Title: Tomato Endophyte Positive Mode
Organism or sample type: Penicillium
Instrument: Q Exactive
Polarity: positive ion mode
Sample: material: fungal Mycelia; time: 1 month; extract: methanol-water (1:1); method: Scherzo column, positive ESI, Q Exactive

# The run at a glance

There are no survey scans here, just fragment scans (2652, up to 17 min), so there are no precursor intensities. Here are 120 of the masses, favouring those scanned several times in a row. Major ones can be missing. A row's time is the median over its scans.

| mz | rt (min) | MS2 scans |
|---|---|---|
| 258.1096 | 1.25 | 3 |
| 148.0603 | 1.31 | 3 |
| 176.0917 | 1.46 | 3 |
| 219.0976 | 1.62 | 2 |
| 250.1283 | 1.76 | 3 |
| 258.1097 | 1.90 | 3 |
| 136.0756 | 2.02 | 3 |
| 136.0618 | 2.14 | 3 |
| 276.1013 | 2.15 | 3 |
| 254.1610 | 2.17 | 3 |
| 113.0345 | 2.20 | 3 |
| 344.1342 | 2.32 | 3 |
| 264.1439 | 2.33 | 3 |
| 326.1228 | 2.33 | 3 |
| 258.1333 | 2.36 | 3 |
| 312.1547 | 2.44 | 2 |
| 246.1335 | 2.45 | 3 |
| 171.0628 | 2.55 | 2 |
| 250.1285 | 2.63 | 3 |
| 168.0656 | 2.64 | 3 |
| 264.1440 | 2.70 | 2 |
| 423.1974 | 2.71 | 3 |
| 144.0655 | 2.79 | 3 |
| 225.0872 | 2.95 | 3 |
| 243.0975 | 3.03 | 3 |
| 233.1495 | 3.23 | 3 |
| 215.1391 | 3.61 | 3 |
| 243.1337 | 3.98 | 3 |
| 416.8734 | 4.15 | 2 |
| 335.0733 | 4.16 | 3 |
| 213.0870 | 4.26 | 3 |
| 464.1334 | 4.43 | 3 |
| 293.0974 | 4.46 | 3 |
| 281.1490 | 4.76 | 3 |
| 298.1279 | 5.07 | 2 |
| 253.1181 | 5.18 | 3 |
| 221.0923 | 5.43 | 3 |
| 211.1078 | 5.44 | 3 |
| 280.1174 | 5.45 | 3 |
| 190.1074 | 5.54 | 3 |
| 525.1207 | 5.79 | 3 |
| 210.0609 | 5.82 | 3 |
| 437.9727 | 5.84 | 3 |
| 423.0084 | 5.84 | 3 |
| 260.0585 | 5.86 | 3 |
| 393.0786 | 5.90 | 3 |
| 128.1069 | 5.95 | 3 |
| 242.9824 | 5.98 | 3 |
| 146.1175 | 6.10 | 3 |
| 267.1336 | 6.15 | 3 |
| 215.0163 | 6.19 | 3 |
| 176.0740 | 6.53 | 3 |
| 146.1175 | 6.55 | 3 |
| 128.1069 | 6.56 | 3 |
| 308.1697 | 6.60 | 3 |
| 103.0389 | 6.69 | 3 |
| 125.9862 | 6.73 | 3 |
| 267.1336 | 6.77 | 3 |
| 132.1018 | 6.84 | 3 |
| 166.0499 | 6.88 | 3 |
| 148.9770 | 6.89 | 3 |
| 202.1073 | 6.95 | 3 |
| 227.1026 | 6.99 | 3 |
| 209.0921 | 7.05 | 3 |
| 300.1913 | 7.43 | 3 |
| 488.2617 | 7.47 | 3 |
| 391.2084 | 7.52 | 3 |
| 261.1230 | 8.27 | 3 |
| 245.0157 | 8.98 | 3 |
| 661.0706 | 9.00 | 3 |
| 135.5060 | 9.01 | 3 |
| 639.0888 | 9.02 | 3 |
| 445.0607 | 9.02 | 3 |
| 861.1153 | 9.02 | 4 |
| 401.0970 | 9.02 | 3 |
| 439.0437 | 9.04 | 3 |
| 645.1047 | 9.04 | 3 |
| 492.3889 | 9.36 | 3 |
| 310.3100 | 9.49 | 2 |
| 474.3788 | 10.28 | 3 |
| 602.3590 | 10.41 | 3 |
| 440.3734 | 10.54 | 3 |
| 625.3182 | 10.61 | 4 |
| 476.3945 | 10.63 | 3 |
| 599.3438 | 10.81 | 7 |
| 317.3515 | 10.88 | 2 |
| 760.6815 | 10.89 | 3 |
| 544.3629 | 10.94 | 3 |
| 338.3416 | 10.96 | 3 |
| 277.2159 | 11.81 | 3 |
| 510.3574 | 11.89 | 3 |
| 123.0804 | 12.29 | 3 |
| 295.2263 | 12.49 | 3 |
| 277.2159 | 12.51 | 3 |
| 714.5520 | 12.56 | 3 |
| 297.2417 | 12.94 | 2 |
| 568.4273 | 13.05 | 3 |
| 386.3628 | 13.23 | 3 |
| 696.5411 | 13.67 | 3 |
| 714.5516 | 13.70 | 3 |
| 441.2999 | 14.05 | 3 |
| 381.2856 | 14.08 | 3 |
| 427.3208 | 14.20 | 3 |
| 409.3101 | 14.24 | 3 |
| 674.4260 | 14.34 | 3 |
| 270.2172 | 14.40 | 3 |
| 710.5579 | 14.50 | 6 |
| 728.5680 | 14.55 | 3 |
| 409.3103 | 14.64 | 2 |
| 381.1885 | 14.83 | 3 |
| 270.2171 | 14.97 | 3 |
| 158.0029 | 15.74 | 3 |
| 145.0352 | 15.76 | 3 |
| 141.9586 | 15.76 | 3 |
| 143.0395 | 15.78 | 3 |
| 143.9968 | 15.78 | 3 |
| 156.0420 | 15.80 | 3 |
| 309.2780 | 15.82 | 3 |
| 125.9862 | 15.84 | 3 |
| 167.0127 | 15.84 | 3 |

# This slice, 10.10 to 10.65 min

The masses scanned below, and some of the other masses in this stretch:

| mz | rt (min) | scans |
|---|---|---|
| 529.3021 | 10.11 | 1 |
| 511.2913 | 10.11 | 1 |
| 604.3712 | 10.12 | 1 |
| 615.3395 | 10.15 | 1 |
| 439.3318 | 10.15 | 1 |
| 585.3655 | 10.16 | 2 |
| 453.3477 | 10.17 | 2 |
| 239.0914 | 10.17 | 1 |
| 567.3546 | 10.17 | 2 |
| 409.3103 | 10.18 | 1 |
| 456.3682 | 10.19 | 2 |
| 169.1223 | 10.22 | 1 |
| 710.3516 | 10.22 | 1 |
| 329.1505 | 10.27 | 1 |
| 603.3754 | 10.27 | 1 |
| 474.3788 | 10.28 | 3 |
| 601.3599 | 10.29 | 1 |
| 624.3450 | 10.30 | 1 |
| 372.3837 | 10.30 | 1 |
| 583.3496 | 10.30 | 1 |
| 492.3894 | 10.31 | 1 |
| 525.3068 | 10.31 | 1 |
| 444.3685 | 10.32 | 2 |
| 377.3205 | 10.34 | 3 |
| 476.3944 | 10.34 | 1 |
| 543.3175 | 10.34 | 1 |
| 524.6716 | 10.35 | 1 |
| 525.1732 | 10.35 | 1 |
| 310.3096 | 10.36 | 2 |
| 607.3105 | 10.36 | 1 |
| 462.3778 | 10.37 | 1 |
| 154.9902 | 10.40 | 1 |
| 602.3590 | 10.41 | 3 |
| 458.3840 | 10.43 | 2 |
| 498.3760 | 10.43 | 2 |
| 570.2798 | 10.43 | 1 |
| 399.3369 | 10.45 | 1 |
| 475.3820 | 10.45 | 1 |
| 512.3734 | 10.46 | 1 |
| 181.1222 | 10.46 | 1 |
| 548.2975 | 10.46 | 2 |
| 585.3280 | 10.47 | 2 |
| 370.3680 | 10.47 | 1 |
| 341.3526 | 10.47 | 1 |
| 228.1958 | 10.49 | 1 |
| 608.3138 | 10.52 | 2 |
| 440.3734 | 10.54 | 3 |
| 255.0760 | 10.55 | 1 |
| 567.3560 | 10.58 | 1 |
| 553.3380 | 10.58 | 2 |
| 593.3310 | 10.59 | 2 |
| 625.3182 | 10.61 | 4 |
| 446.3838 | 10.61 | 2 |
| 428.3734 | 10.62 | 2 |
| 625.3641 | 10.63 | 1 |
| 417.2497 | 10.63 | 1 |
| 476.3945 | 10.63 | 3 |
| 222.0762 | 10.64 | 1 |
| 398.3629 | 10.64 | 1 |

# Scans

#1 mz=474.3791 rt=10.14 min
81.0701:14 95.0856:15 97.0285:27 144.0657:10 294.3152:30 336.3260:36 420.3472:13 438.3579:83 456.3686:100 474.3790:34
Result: Ion C26H52NO6+, likely [M+H]+ of C26H51NO6; structure open. Estimated probability 0.79.
Fragment ions:
- 474.3790 C26H52NO6+ precursor
- 456.3686 C26H50NO5+ (loss of H2O)
- 438.3579 C26H48NO4+ (loss of 2 H2O)
- 420.3472 C26H46NO3+ (loss of 3 H2O)
- 336.3260 C22H42NO+
- 294.3152 C20H40N+
- 144.0657 C6H10NO3+
- 97.0285 C5H5O2+
- 95.0856 C7H11+
- 81.0701 C6H9+

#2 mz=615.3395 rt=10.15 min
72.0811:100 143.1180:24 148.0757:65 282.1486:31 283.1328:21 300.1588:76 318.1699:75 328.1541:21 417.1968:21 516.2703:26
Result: Low-mass fragments fit 143.1180 C7H15N2O+, 72.0811 C4H10N+. Tentative formulas, best first: C32H47N4O8+, score 0.19.

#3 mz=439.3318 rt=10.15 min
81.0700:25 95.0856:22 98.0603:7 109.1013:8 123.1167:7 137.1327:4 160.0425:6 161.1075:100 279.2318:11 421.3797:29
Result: Tentative composition C28H43N2O2+. Estimated probability 0.50.
Fragment ions:
- 279.2318 C18H31O2+
- 161.1075 C10H13N2+
- 137.1327 C10H17+
- 123.1167 C9H15+
- 109.1013 C8H13+
- 98.0603 C5H8NO+
- 95.0856 C7H11+
- 81.0700 C6H9+

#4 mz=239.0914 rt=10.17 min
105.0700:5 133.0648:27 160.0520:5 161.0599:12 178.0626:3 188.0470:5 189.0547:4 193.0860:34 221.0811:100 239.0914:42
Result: Ion C12H15O5+, likely [M+H]+ of C12H14O5; structure open. Estimated probability 0.98.
Fragment ions:
- 239.0914 C12H15O5+ precursor
- 221.0811 C12H13O4+ (loss of H2O)
- 193.0860 C11H13O3+ (loss of CH2O2)
- 189.0547 C11H9O3+
- 161.0599 C10H9O2+ (loss of C2H6O3)
- 133.0648 C9H9O+
- 105.0700 C8H9+
Ranked candidates for C12H14O5 [M+H]+:
- COc1cc2c(c(O)c1OC)C(=O)OC(C)C2 (0.17)
- COc1cc2c(c(OC)c1O)C(=O)OC(C)C2 (in silico) (0.07)
- something else (0.76)

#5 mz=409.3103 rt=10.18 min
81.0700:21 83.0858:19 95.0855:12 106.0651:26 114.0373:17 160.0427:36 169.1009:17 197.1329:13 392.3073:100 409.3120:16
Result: Ion C28H41O2+, likely [M+H]+ of C28H40O2; structure open. Estimated probability 0.75.
Fragment ions:
- 409.3120 C28H41O2+ precursor
- 392.3073 C28H40O+•
- 197.1329 C15H17+
- 169.1009 C13H13+
- 95.0855 C7H11+
- 83.0858 C6H11+
- 81.0700 C6H9+
Ranked candidates for C28H40O2 [M+H]+:
- Tricholimbrin C, Cc1c2c(cc3c1CCC1(C)C3C(=O)CC1C(C)C=CC(C)C(C)C)CCC(O)C2 (0.18)
- gymnasterone C, CC(C)C(C)C=CC(C)C1CC(=O)C2=C3C=CC4=CC(O)CCC4(C)C3CCC21C (0.13)
- something else (0.69)

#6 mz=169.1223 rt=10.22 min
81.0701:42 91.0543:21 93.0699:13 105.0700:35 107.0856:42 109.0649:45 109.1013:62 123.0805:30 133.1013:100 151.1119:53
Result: Composition C10H17O2+; not identified further. Estimated probability 1.00. Class: Lactones.
Fragment ions:
- 151.1119 C10H15O+ (loss of H2O)
- 133.1013 C10H13+ (loss of 2 H2O)
- 123.0805 C8H11O+ (loss of C2H6O)
- 109.1013 C8H13+ (loss of C2H4O2)
- 109.0649 C7H9O+ (loss of C3H8O)
- 107.0856 C8H11+ (loss of C2H6O2)
- 105.0700 C8H9+
- 93.0699 C7H9+ (loss of C3H8O2)
- 91.0543 C7H7+
- 81.0701 C6H9+ (loss of C4H8O2)

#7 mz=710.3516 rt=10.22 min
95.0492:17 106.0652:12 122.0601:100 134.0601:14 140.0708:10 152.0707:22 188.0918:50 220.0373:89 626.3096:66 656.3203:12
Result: Neutral losses: 3 H2O to 656.3203. Low-mass fragments fit 152.0707 C8H10NO2+, 140.0708 C7H10NO2+, 122.0601 C7H8NO+, 106.0652 C7H8N+, 95.0492 C6H7O+. Tentative formulas, best first: C32H57NO14P+, score 0.27.

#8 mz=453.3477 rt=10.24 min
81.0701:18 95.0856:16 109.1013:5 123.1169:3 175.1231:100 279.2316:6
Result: Tentative composition C29H45N2O2+. Estimated probability 0.82.
Fragment ions:
- 279.2316 C18H31O2+
- 175.1231 C11H15N2+
- 109.1013 C8H13+
- 95.0856 C7H11+
- 81.0701 C6H9+

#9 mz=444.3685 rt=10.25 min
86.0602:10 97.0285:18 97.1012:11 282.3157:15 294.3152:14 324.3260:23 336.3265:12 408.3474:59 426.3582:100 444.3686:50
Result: Ion C25H50NO5+, likely [M+H]+ of C25H49NO5; structure open. Estimated probability 0.77.
Fragment ions:
- 444.3686 C25H50NO5+ precursor
- 426.3582 C25H48NO4+ (loss of H2O)
- 408.3474 C25H46NO3+ (loss of 2 H2O)
- 336.3265 C22H42NO+
- 324.3260 C21H42NO+
- 294.3152 C20H40N+
- 282.3157 C19H40N+
- 97.1012 C7H13+
- 97.0285 C5H5O2+
- 86.0602 C4H8NO+
Ranked candidates for C25H49NO5 [M+H]+:
- CCCCCCCCC=CCCCCCCCCCNC(C=O)C(O)C(O)C(O)CO (in silico) (0.14)
- CCCCCCCCC=CCCCCCCCCN(C)C1C(O)OC(CO)C(O)C1O (0.03)
- something else (0.83)

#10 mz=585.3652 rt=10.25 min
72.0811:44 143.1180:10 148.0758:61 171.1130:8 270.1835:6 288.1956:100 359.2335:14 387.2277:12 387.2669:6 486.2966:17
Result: Tentative composition C32H49N4O6+. Estimated probability 0.50.
Fragment ions:
- 486.2966 C27H40N3O5+ (loss of C5H9NO)
- 387.2277 C22H31N2O4+
- 359.2335 C21H31N2O3+
- 288.1956 C18H26NO2+
- 171.1130 C8H15N2O2+
- 148.0758 C9H10NO+
- 143.1180 C7H15N2O+
- 72.0811 C4H10N+

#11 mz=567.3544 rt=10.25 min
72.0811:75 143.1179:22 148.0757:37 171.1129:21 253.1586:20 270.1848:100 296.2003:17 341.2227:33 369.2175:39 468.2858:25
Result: Low-mass fragments fit 171.1129 C8H15N2O2+, 143.1179 C7H15N2O+, 72.0811 C4H10N+. Tentative formulas, best first: C32H47N4O5+, score 0.09.

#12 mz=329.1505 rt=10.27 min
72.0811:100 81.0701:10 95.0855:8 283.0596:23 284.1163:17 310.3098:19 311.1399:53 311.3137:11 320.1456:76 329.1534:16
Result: Neutral losses: H2O to 311.1399. Low-mass fragments fit 95.0855 C7H11+, 81.0701 C6H9+, 72.0811 C4H10N+.

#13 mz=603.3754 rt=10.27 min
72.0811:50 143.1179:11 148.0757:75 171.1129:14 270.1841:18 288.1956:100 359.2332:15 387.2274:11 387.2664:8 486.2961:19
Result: Tentative formulas, best first: C32H51N4O7+, score 0.78. If right, neutral C32H50N4O7, [M+H]+. If C32H51N4O7+: fragments: 486.2961 C27H40N3O5+, 387.2274 C22H31N2O4+, 359.2332 C21H31N2O3+, 288.1956 C18H26NO2+, 171.1129 C8H15N2O2+, 148.0757 C9H10NO+, 143.1179 C7H15N2O+, 72.0811 C4H10N+.

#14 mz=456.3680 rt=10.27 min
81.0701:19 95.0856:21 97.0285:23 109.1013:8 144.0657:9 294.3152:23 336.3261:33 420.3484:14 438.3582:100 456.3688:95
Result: Composition C26H50NO5+; not identified further. Estimated probability 0.95.
Fragment ions:
- 456.3688 C26H50NO5+ precursor
- 438.3582 C26H48NO4+ (loss of H2O)
- 420.3484 C26H46NO3+ (loss of 2 H2O)
- 336.3261 C22H42NO+
- 294.3152 C20H40N+
- 144.0657 C6H10NO3+
- 109.1013 C8H13+
- 97.0285 C5H5O2+
- 95.0856 C7H11+
- 81.0701 C6H9+

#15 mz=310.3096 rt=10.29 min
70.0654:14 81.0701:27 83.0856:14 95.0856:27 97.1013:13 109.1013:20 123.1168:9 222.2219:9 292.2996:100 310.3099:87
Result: Composition C20H40NO+; not identified further. Estimated probability 0.99.
Fragment ions:
- 310.3099 C20H40NO+ precursor
- 292.2996 C20H38N+ (loss of H2O)
- 222.2219 C15H28N+ (loss of C5H12O)
- 123.1168 C9H15+
- 109.1013 C8H13+
- 97.1013 C7H13+
- 95.0856 C7H11+
- 83.0856 C6H11+
- 81.0701 C6H9+
- 70.0654 C4H8N+

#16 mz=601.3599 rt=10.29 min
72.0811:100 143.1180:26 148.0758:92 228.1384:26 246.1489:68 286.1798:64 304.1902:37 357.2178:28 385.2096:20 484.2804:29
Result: Low-mass fragments fit 143.1180 C7H15N2O+, 72.0811 C4H10N+. Tentative formulas, best first: C32H49N4O7+, score 0.36.

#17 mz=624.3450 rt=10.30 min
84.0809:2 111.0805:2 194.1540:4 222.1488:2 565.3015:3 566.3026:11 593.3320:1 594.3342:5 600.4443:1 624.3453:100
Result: Neutral losses: CH2O to 594.3342. Low-mass fragments fit 111.0805 C7H11O+, 84.0809 C5H10N+.

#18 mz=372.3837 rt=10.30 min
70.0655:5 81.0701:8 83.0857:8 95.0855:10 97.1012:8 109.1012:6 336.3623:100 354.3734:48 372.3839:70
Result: Ion C23H50NO2+, likely [M+H]+ of C23H49NO2; structure open. Estimated probability 0.99.
Fragment ions:
- 372.3839 C23H50NO2+ precursor
- 354.3734 C23H48NO+ (loss of H2O)
- 336.3623 C23H46N+ (loss of 2 H2O)
- 109.1012 C8H13+
- 97.1012 C7H13+
- 95.0855 C7H11+
- 83.0857 C6H11+
- 81.0701 C6H9+
- 70.0655 C4H8N+

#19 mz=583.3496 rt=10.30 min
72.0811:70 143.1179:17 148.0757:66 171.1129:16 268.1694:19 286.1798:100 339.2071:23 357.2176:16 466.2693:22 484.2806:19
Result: Low-mass fragments fit 171.1129 C8H15N2O2+, 143.1179 C7H15N2O+, 72.0811 C4H10N+. Tentative formulas, best first: C32H47N4O6+, score 0.30.

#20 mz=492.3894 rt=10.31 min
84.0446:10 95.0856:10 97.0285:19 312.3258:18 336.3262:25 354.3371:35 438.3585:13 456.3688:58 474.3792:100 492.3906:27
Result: Ion C26H54NO7+, likely [M+H]+ of C26H53NO7; structure open. Estimated probability 0.97.
Fragment ions:
- 492.3906 C26H54NO7+ precursor
- 474.3792 C26H52NO6+ (loss of H2O)
- 456.3688 C26H50NO5+ (loss of 2 H2O)
- 438.3585 C26H48NO4+ (loss of 3 H2O)
- 354.3371 C22H44NO2+
- 312.3258 C20H42NO+
- 97.0285 C5H5O2+
- 95.0856 C7H11+
- 84.0446 C4H6NO+

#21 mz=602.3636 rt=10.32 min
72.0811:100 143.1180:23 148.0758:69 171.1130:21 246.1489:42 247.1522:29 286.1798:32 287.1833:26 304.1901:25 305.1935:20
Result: Low-mass fragments fit 171.1130 C8H15N2O2+, 143.1180 C7H15N2O+, 72.0811 C4H10N+. Tentative formulas, best first: C29H52N3O10+, score 0.34.

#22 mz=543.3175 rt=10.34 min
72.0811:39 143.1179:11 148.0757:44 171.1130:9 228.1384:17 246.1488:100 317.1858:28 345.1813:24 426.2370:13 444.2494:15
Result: Ion C29H43N4O6+, likely [M+H]+ of C29H42N4O6; structure open. Estimated probability 0.95.
Fragment ions:
- 444.2494 C24H34N3O5+ (loss of C5H9NO)
- 426.2370 C24H32N3O4+
- 345.1813 C19H25N2O4+
- 317.1858 C18H25N2O3+
- 246.1488 C15H20NO2+
- 228.1384 C15H18NO+
- 171.1130 C8H15N2O2+
- 148.0757 C9H10NO+
- 143.1179 C7H15N2O+
- 72.0811 C4H10N+

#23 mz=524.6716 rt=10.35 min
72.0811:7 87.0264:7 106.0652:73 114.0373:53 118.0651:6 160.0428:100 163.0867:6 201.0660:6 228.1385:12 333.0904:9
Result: Low-mass fragments fit 118.0651 C8H8N+, 106.0652 C7H8N+, 72.0811 C4H10N+.

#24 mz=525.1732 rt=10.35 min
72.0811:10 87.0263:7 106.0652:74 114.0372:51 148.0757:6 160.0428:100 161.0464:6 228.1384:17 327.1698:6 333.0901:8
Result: Low-mass fragments fit 106.0652 C7H8N+, 72.0811 C4H10N+.

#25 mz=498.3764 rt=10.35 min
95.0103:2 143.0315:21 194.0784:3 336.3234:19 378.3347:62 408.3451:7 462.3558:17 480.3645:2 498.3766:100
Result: Ion C26H53NNaO6+, likely [M+Na]+ of C26H53NO6; structure open. This ion alone may not settle the call. Estimated probability 0.91.
Fragment ions:
- 498.3766 C26H53NNaO6+ precursor
- 408.3451 C23H47NNaO3+ (loss of C3H6O3)
- 378.3347 C22H45NNaO2+
- 336.3234 C20H43NNaO+
- 143.0315 C4H8NaO4+

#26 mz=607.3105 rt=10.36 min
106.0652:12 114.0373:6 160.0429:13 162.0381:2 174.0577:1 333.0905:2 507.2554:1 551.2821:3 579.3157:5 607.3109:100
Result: Ion C31H44N4NaO7+, likely [M+Na]+ of C31H44N4O7; structure open. This ion alone may not settle the call. Estimated probability 0.71.
Fragment ions:
- 607.3109 C31H44N4NaO7+ precursor
- 579.3157 C30H44N4NaO6+ (loss of CO)
- 551.2821 C28H40N4NaO6+ (loss of C3H4O)
- 333.0905 C24H13O2+
- 162.0381 C3H9NNaO5+
- 106.0652 C7H8N+

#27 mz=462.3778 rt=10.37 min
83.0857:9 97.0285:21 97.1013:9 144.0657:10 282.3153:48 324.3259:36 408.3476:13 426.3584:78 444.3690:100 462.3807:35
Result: Ion C25H52NO6+, likely [M+H]+ of C25H51NO6; structure open. Estimated probability 0.84.
Fragment ions:
- 462.3807 C25H52NO6+ precursor
- 444.3690 C25H50NO5+ (loss of H2O)
- 426.3584 C25H48NO4+ (loss of 2 H2O)
- 408.3476 C25H46NO3+ (loss of 3 H2O)
- 324.3259 C21H42NO+
- 282.3153 C19H40N+
- 144.0657 C6H10NO3+
- 97.1013 C7H13+
- 97.0285 C5H5O2+
- 83.0857 C6H11+

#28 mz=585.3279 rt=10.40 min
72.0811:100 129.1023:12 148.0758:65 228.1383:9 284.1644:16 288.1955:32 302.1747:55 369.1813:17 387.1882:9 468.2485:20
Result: Ion C31H45N4O7+, likely [M+H]+ of C31H44N4O7; structure open. Estimated probability 0.76.
Fragment ions:
- 468.2485 C26H34N3O5+
- 387.1882 C16H27N4O7+
- 369.1813 C21H25N2O4+
- 302.1747 C18H24NO3+
- 288.1955 C18H26NO2+
- 284.1644 C18H22NO2+
- 228.1383 C15H18NO+
- 148.0758 C9H10NO+
- 129.1023 C6H13N2O+
- 72.0811 C4H10N+

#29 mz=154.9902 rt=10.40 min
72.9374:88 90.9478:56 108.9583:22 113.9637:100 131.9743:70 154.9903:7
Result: Likely inorganic or metal-containing ion. Estimated probability 0.80.

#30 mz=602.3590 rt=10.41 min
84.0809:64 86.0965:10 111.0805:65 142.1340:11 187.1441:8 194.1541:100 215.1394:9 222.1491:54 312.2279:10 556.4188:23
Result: Low-mass fragments fit 142.1340 C7H16N3+, 111.0805 C7H11O+, 86.0965 C5H12N+, 84.0809 C5H10N+. Tentative formulas, best first: C36H48N3O5+, score 0.24.

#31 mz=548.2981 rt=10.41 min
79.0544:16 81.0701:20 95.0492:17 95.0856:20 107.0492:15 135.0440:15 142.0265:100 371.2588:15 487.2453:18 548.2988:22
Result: [M+H]+ of C26H46NO9P, probably AKML D, CC1CCCC=CCCCCCCCCC(O)C(O)C2OC2C(OP(=O)(O)OCCN)CC=CC(=O)O1. Estimated probability 0.73.
Fragment ions:
- 548.2988 C26H47NO9P+ precursor
- 487.2453 C24H40O8P+ (loss of C2H7NO)
- 371.2588 C24H35O3+
- 142.0265 C2H9NO4P+
- 135.0440 C8H7O2+
- 107.0492 C7H7O+
- 95.0856 C7H11+
- 95.0492 C6H7O+
- 81.0701 C6H9+
- 79.0544 C6H7+
Ranked candidates for C26H46NO9P [M+H]+:
- AKML D, CC1CCCC=CCCCCCCCCC(O)C(O)C2OC2C(OP(=O)(O)OCCN)CC=CC(=O)O1 (0.73)
- something else (0.27)

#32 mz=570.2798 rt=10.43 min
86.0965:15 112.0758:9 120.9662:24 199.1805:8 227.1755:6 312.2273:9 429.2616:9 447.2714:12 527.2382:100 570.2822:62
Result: Appears at about the same time as scan 31, and together they fit one molecule, C26H46NO9P, as [M+H]+ there and [M+Na]+ here. Tentatively AKML D, CC1CCCC=CCCCCCCCCC(O)C(O)C2OC2C(OP(=O)(O)OCCN)CC=CC(=O)O1 or a related isomer (C26H46NO9P, [M+Na]+). Estimated probability 0.50.
Fragment ions:
- 570.2822 C26H46NNaO9P+ precursor
- 527.2382 C24H41NaO9P+ (loss of C2H5N)
- 112.0758 C6H10NO+
- 86.0965 C5H12N+
Ranked candidates for C26H46NO9P [M+Na]+:
- AKML D, CC1CCCC=CCCCCCCCCC(O)C(O)C2OC2C(OP(=O)(O)OCCN)CC=CC(=O)O1 (0.43)
- something else (0.57)

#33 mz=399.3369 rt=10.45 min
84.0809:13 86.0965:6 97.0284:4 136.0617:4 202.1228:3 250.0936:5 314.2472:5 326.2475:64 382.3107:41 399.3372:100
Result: Composition C26H43N2O+; not identified further. Estimated probability 0.99.
Fragment ions:
- 399.3372 C26H43N2O+ precursor
- 382.3107 C26H40NO+ (loss of NH3)
- 326.2475 C22H32NO+ (loss of C4H11N)
- 314.2472 C21H32NO+ (loss of C5H11N)
- 202.1228 C13H16NO+
- 86.0965 C5H12N+
- 84.0809 C5H10N+

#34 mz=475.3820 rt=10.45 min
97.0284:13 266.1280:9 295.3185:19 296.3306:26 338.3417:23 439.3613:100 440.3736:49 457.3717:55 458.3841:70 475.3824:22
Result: Tentative composition C26H52NO6+. The selected precursor is its M+1 isotope peak.

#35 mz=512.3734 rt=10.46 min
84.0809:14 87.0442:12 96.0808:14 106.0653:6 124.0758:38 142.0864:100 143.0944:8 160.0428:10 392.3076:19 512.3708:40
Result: Tentative composition C32H50NO4+. Estimated probability 0.55.
Fragment ions:
- 512.3708 C32H50NO4+ precursor
- 392.3076 C28H40O+•
- 142.0864 C7H12NO2+
- 124.0758 C7H10NO+
- 106.0653 C7H8N+
- 96.0808 C6H10N+
- 87.0442 C4H7O2+
- 84.0809 C5H10N+

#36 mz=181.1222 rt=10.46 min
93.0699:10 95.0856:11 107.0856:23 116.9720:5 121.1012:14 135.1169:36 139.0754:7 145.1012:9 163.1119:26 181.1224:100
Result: Dihydroactinidiolide, C11H16O2, [M+H]+, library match (level 2). SMILES CC1(C)CCCC2(C)OC(=O)C=C12.
Fragment ions:
- 181.1224 C11H17O2+ precursor
- 163.1119 C11H15O+ (loss of H2O)
- 145.1012 C11H13+ (loss of 2 H2O)
- 139.0754 C8H11O2+ (loss of C3H6)
- 135.1169 C10H15+ (loss of CH2O2)
- 121.1012 C9H13+ (loss of C2H4O2)
- 107.0856 C8H11+ (loss of C3H6O2)
- 95.0856 C7H11+ (loss of C4H6O2)
- 93.0699 C7H9+ (loss of C4H8O2)

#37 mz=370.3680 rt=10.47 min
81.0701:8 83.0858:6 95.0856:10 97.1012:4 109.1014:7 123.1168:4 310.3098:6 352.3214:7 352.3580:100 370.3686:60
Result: Tentatively 3-hydroxyoctadecanoyl amylamine, CCCCCCCCCCCCCCCC(O)CC(=O)NCCCCC or a related isomer (C23H47NO2, [M+H]+). Estimated probability 0.54.
Fragment ions:
- 370.3686 C23H48NO2+ precursor
- 352.3580 C23H46NO+ (loss of H2O)
- 310.3098 C20H40NO+ (loss of C3H8O)
- 109.1014 C8H13+
- 97.1012 C7H13+
- 95.0856 C7H11+
- 83.0858 C6H11+
- 81.0701 C6H9+

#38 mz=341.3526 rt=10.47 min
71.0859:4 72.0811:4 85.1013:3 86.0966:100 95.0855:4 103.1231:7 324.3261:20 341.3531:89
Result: Ion C21H45N2O+, likely [M+H]+ of C21H44N2O; structure open. Estimated probability 0.98.
Fragment ions:
- 341.3531 C21H45N2O+ precursor
- 324.3261 C21H42NO+ (loss of NH3)
- 103.1231 C5H15N2+
- 95.0855 C7H11+
- 86.0966 C5H12N+
Ranked candidates for C21H44N2O [M+H]+:
- N-(5-aminopentyl)hexadecanamide, CCCCCCCCCCCCCCCC(=O)NCCCCCN (in silico) (0.11)
- something else (0.89)

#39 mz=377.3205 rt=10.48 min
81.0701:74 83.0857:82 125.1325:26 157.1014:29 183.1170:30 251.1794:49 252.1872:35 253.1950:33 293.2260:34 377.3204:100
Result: Composition C28H41+; not identified further. Estimated probability 0.94. Class: Steroids and steroid derivatives.
Fragment ions:
- 377.3204 C28H41+ precursor
- 293.2260 C22H29+ (loss of C6H12)
- 253.1950 C19H25+
- 252.1872 C19H24+•
- 251.1794 C19H23+
- 183.1170 C14H15+
- 157.1014 C12H13+
- 125.1325 C9H17+
- 83.0857 C6H11+
- 81.0701 C6H9+
Ranked candidates:
- CC(C)C(C)C=CC(C)C1CCC2C3=CC=C4C=CCCC4(C)C3=CCC21C as [M+H]+ (0.10)
- 1alpha-hydroxyvitamin D2, C=C1C(=CC=C2CCCC3(C)C2CCC3C(C)C=CC(C)C(C)C)CC(O)CC1O as [M+H-2H2O]+ (0.03)
- something else (0.87)

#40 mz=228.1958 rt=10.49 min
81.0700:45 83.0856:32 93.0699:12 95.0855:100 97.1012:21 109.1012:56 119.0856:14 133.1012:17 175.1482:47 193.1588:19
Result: Composition C13H26NO2+; not identified further. Estimated probability 1.00. Class: Fatty Acyls.
Fragment ions:
- 193.1588 C13H21O+ (loss of H2O + NH3)
- 175.1482 C13H19+ (loss of 2 H2O + NH3)
- 133.1012 C10H13+
- 119.0856 C9H11+
- 109.1012 C8H13+
- 97.1012 C7H13+
- 95.0855 C7H11+
- 93.0699 C7H9+
- 83.0856 C6H11+
- 81.0700 C6H9+

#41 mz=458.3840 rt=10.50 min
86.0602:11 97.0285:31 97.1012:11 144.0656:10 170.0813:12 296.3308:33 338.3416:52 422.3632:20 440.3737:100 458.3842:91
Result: Composition C26H52NO5+; not identified further. Estimated probability 0.99.
Fragment ions:
- 458.3842 C26H52NO5+ precursor
- 440.3737 C26H50NO4+ (loss of H2O)
- 422.3632 C26H48NO3+ (loss of 2 H2O)
- 338.3416 C22H44NO+
- 296.3308 C20H42N+
- 170.0813 C8H12NO3+
- 144.0656 C6H10NO3+
- 97.1012 C7H13+
- 97.0285 C5H5O2+
- 86.0602 C4H8NO+

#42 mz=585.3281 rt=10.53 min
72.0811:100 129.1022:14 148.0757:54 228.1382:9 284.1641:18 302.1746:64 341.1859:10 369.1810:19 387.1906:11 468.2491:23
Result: Ion C31H45N4O7+, likely [M+H]+ of C31H44N4O7; structure open. Estimated probability 0.76.
Fragment ions:
- 468.2491 C26H34N3O5+
- 387.1906 C21H27N2O5+
- 369.1810 C21H25N2O4+
- 341.1859 C20H25N2O3+
- 302.1746 C18H24NO3+
- 284.1641 C18H22NO2+
- 228.1382 C15H18NO+
- 148.0757 C9H10NO+
- 129.1022 C6H13N2O+
- 72.0811 C4H10N+

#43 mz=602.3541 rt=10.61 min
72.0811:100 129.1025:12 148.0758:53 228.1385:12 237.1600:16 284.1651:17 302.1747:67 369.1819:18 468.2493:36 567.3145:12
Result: Tentative composition C31H48N5O7+. This ion alone may not settle the call. Estimated probability 0.79.
Fragment ions:
- 468.2493 C26H34N3O5+
- 369.1819 C21H25N2O4+
- 302.1747 C18H24NO3+
- 284.1651 C18H22NO2+
- 237.1600 C13H21N2O2+
- 228.1385 C15H18NO+
- 148.0758 C9H10NO+
- 129.1025 C6H13N2O+
- 72.0811 C4H10N+

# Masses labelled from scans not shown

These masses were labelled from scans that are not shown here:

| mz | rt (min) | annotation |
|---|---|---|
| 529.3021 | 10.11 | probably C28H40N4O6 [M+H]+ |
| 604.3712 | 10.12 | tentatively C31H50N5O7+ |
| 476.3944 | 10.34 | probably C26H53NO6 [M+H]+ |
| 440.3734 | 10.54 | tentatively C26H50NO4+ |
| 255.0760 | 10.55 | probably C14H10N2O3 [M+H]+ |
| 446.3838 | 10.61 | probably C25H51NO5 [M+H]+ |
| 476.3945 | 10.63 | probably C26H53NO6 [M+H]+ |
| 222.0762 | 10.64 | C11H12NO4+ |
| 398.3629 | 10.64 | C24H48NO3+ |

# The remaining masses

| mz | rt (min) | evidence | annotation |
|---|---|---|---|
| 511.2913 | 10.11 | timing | probably [M+H-H2O]+ of the molecule that gives 529.3021 (C28H40N4O6) |
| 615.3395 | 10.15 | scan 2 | unknown |
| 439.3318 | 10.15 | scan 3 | tentatively C28H43N2O2+ |
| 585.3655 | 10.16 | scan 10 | tentatively C32H49N4O6+ |
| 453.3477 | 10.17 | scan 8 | tentatively C29H45N2O2+ |
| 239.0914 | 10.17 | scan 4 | probably C12H14O5 [M+H]+ |
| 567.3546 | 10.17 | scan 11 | unknown |
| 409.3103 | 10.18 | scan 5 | probably C28H40O2 [M+H]+ |
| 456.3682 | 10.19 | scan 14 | C26H50NO5+ |
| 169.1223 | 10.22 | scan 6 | C10H17O2+ |
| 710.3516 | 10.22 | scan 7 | unknown |
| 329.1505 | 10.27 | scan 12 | unknown |
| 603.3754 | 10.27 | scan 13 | unknown |
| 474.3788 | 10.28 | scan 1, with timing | probably [M+H-H2O]+ of the molecule that gives 492.3894 (C26H53NO7) |
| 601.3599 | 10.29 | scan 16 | unknown |
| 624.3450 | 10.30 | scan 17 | unknown |
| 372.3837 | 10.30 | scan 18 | probably C23H49NO2 [M+H]+ |
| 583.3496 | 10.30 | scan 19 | unknown |
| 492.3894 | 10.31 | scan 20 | probably C26H53NO7 [M+H]+ |
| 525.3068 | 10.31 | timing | probably [M+H-H2O]+ of the molecule that gives 543.3175 (C29H42N4O6) |
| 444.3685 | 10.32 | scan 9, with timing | probably [M+H-H2O]+ of the molecule that gives 462.3778 (C25H51NO6) |
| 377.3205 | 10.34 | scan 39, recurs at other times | C28H41+ (perhaps background, or a peak's tail) |
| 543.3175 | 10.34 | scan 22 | probably C29H42N4O6 [M+H]+ |
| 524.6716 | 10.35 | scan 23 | unknown |
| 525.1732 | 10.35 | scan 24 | unknown |
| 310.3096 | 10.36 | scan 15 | C20H40NO+ |
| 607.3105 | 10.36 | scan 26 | probably C31H44N4O7 [M+Na]+ |
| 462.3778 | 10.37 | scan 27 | probably C25H51NO6 [M+H]+ |
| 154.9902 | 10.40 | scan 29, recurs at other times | probably an inorganic or metal-containing ion (perhaps background, or a peak's tail) |
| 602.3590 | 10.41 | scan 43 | tentatively C31H48N5O7+ |
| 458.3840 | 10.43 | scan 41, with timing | probably [M+H-H2O]+ of the molecule that gives 476.3944 (C26H53NO6) |
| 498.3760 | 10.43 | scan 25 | probably C26H53NO6 [M+Na]+ |
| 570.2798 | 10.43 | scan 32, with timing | probably [M+Na]+ of the molecule that gives 548.2975 (likely AKML D) |
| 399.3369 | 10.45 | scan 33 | C26H43N2O+ |
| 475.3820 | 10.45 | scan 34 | perhaps an isotope peak of C26H52NO6+ |
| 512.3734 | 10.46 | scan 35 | tentatively C32H50NO4+ |
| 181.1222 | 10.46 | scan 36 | putatively Dihydroactinidiolide, C11H16O2 [M+H]+ |
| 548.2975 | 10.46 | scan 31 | likely AKML D, C26H46NO9P [M+H]+ |
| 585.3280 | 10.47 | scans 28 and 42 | probably C31H44N4O7 [M+H]+ |
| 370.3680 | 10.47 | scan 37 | tentatively 3-hydroxyoctadecanoyl amylamine or an isomer, C23H47NO2 [M+H]+ |
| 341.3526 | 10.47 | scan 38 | probably C21H44N2O [M+H]+ |
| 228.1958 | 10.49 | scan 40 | C13H26NO2+ |
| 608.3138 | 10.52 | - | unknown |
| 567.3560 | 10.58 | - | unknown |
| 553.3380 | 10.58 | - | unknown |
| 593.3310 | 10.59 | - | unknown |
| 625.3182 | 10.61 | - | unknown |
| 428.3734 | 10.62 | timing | probably [M+H-H2O]+ of the molecule that gives 446.3838 (C25H51NO5) |
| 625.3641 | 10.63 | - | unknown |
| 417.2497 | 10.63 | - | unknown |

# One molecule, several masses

- At 10.11 min, 2 masses probably come from one molecule, C28H40N4O6: 529.3021 [M+H]+ and 511.2913 [M+H-H2O]+.
- At 10.31 min, 2 masses probably come from one molecule, C26H53NO7: 492.3894 [M+H]+ and 474.3788 [M+H-H2O]+.
- At 10.34 min, 2 masses probably come from one molecule, C26H53NO6: 476.3944 [M+H]+ and 458.3840 [M+H-H2O]+.
- At 10.34 min, 2 masses probably come from one molecule, C29H42N4O6: 543.3175 [M+H]+ and 525.3068 [M+H-H2O]+.
- At 10.37 min, 2 masses probably come from one molecule, C25H51NO6: 462.3778 [M+H]+ and 444.3685 [M+H-H2O]+.
- At 10.46 min, 2 masses probably come from one molecule, likely AKML D (C26H46NO9P): 548.2975 [M+H]+ and 570.2798 [M+Na]+.
- At 10.61 min, 2 masses probably come from one molecule, C25H51NO5: 446.3838 [M+H]+ and 428.3734 [M+H-H2O]+.